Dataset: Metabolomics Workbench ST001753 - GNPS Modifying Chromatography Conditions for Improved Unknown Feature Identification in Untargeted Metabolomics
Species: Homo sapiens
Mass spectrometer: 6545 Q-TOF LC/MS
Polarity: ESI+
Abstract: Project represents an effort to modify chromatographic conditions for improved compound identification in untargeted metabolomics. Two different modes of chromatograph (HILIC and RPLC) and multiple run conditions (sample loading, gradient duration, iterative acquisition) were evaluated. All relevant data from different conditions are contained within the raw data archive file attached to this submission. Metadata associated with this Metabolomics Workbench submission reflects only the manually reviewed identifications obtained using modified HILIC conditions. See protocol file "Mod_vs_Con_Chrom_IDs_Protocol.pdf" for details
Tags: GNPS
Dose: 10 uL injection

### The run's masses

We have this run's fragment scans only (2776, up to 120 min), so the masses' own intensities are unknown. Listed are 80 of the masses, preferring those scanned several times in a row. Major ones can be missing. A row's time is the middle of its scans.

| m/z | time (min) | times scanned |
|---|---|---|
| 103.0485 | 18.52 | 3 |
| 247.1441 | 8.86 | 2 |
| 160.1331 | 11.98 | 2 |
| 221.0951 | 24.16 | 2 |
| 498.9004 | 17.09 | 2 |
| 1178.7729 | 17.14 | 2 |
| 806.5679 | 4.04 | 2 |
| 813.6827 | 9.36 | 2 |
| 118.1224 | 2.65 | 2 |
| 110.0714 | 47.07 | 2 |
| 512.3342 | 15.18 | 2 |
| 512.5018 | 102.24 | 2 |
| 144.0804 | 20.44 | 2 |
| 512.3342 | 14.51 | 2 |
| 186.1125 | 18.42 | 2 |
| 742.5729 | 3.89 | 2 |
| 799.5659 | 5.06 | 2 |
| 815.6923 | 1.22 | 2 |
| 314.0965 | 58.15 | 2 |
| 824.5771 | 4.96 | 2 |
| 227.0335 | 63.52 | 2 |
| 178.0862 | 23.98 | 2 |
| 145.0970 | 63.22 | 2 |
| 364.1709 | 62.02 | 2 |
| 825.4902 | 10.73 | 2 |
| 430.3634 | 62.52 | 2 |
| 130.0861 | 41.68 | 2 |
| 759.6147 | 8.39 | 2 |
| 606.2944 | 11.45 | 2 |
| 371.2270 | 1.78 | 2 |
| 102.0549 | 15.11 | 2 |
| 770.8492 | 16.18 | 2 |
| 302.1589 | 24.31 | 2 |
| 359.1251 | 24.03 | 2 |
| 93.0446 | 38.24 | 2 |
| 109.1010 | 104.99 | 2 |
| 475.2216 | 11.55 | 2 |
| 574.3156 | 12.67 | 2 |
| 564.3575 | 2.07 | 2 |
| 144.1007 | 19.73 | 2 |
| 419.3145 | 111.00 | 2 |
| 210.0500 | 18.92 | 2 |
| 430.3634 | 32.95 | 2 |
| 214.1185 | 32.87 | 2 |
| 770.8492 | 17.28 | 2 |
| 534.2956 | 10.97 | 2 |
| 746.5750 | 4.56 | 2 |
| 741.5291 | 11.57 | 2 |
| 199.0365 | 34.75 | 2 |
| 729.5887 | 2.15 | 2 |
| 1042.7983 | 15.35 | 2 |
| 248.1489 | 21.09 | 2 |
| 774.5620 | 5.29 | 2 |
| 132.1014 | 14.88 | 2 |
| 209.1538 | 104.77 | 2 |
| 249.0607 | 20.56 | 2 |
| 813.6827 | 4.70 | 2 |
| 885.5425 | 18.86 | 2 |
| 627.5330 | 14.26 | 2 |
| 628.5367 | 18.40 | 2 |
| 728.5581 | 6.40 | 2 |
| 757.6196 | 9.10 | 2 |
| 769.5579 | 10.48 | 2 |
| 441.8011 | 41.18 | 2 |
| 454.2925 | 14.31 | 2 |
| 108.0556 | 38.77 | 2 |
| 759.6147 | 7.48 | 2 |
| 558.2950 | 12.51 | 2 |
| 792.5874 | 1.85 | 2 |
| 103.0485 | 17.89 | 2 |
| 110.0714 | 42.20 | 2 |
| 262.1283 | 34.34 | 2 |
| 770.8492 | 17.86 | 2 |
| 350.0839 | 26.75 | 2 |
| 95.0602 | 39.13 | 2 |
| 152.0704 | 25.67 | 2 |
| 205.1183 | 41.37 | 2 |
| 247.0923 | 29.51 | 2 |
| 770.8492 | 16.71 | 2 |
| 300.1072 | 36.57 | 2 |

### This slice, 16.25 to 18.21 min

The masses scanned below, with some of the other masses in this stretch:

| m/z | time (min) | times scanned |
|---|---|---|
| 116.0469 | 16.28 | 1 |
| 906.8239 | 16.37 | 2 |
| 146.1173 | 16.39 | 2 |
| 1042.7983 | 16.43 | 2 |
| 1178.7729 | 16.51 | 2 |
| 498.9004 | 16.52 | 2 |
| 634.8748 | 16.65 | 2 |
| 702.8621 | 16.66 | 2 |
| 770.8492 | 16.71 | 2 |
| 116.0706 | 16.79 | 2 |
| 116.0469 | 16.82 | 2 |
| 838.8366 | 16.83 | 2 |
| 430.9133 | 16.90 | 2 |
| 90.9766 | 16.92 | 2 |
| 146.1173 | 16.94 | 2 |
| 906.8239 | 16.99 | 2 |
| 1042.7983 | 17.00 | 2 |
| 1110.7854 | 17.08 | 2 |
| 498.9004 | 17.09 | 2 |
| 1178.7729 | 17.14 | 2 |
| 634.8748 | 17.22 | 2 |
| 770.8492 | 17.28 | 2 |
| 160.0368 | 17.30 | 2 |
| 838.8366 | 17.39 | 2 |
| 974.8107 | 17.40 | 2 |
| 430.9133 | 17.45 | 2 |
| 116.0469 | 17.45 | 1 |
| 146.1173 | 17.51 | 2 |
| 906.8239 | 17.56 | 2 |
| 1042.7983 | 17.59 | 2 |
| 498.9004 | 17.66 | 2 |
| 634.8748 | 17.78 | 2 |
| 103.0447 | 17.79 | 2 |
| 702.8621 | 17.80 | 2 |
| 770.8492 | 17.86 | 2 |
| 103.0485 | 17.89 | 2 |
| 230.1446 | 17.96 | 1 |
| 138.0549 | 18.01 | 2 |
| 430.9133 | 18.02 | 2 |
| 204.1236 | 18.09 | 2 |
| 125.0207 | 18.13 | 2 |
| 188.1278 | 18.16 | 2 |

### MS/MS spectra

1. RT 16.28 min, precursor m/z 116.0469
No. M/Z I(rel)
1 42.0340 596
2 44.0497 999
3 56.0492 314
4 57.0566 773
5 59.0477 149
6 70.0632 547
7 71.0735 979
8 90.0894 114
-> By mass alone: 44.0497 C2H6N+, 42.0340 C2H4N+.

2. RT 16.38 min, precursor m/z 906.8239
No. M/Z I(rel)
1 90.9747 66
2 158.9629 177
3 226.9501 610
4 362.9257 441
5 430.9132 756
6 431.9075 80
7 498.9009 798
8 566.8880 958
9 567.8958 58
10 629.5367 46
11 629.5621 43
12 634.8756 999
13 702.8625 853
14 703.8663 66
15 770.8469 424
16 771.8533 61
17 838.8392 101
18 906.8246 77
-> Reads as salt cluster ion. (p = 0.70)

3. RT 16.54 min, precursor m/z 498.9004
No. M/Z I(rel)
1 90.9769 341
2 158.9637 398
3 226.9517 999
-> Reads as salt cluster ion. (p = 0.96)

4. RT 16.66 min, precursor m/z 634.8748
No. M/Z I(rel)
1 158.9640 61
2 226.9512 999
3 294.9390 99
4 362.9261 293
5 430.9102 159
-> Reads as salt cluster ion. (p = 0.80)

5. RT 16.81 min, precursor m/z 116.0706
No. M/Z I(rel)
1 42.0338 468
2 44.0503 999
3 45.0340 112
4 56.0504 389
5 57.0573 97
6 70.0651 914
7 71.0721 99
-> Composition C5H10NO2+; not identified further. (p = 1.00).
Peaks:
  42.0338 C2H4N+ (loss of C3H6O2)
  44.0503 C2H6N+ (loss of C3H4O2)
  45.0340 C2H5O+ (loss of C3H5NO)
  56.0504 C3H6N+ (loss of C2H4O2)
  70.0651 C4H8N+ (loss of CH2O2)

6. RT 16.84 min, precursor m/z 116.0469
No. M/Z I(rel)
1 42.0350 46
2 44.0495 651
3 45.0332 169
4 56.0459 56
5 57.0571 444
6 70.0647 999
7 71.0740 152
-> By mass alone: 45.0332 C2H5O+, 44.0495 C2H6N+.

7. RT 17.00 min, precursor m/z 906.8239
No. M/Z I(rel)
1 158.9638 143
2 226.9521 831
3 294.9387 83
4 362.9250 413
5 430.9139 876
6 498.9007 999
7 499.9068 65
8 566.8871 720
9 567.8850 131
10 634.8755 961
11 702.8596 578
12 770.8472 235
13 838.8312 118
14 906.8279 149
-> Reads as salt cluster ion. (p = 0.64)

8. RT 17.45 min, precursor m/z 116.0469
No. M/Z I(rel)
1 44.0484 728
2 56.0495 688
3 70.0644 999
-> Ion formula probably C6H7NNa+.

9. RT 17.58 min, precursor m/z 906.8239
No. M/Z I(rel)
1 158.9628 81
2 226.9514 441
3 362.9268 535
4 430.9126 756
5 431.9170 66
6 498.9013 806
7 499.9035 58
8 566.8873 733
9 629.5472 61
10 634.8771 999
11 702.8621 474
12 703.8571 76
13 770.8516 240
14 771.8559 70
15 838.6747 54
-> Reads as salt cluster ion. (p = 0.70)

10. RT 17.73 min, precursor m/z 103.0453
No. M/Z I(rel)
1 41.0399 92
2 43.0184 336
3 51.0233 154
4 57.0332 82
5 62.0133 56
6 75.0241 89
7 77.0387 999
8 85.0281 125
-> Unknown.

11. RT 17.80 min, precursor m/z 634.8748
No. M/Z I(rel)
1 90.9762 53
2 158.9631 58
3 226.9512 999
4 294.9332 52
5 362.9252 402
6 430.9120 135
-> Reads as salt cluster ion. (p = 0.80)

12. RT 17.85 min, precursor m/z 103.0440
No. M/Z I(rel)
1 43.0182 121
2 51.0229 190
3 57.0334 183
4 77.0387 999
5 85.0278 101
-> No annotation.

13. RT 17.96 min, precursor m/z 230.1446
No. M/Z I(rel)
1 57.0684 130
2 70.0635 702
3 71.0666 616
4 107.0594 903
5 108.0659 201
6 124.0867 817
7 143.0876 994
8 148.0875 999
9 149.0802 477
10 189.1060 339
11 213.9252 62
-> By mass alone: 124.0867 C6H10N3+.

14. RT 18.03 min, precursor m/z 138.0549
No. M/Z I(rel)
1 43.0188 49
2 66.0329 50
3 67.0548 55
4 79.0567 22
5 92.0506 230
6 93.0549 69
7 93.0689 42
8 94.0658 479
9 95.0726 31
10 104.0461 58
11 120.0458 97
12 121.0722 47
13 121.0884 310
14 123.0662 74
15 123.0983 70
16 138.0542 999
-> Composition C7H8NO2+; not identified further.

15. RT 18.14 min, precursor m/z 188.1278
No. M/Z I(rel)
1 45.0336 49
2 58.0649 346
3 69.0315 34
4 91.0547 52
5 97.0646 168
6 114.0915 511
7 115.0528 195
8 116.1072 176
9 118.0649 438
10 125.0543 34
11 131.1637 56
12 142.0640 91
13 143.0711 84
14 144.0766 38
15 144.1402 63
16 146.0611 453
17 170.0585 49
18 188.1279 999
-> Ion formula probably C9H18NO3+. (p = 0.86).
Peaks:
  45.0336 C2H5O+
  58.0649 C3H8N+
  91.0547 C7H7+
  97.0646 C6H9O+ (loss of C3H9NO2)
  114.0915 C6H12NO+ (loss of C3H6O2)
  116.1072 C6H14NO+ (loss of C3H4O2)
  118.0649 C8H8N+
  188.1279 C9H18NO3+ precursor

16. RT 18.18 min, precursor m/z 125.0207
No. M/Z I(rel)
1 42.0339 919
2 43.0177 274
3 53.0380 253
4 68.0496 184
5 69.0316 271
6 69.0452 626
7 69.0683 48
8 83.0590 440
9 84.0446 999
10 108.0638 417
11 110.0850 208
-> Composition C4H6NaO3+; not identified further. Another ion of the same compound would help confirm this. Much of the strong signal is not assigned to this ion.

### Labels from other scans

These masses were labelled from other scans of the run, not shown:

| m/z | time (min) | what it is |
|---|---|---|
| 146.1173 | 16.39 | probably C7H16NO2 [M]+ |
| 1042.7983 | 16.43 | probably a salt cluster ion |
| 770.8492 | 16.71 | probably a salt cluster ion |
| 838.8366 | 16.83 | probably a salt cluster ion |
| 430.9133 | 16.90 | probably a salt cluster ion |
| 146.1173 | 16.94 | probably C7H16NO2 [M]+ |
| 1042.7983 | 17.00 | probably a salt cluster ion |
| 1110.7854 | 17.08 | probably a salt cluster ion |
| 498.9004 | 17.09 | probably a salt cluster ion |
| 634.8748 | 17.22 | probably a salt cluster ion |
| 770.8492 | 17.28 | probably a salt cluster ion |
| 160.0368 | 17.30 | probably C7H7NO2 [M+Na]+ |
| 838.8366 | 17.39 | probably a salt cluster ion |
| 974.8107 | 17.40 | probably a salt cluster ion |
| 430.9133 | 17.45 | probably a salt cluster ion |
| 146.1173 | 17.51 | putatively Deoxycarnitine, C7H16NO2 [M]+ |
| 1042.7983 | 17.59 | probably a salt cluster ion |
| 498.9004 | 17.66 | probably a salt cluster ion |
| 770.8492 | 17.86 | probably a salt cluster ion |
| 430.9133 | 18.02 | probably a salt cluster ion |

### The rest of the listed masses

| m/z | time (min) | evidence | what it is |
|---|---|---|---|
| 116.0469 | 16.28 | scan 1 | unassigned |
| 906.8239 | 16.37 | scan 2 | probably a salt cluster ion |
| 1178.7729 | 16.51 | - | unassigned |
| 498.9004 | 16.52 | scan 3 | probably a salt cluster ion |
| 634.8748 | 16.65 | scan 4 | probably a salt cluster ion |
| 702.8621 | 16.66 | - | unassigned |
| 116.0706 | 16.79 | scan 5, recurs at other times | C5H10NO2+ (perhaps background, or a peak's tail) |
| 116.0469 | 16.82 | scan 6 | unassigned |
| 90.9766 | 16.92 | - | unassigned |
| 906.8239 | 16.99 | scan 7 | probably a salt cluster ion |
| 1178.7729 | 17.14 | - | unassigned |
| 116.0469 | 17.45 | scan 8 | tentatively C6H7NNa+ |
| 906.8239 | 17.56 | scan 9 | probably a salt cluster ion |
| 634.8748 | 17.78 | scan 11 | probably a salt cluster ion |
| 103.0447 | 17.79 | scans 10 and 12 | unassigned |
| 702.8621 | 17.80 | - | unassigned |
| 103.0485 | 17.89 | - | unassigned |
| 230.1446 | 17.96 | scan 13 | unassigned |
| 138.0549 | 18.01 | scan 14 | probably C7H8NO2+ |
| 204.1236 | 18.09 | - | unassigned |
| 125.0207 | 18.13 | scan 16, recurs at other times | probably C4H6NaO3+ (the spectrum may be mixed) (perhaps background, or a peak's tail) |
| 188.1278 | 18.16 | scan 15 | tentatively C9H18NO3+ |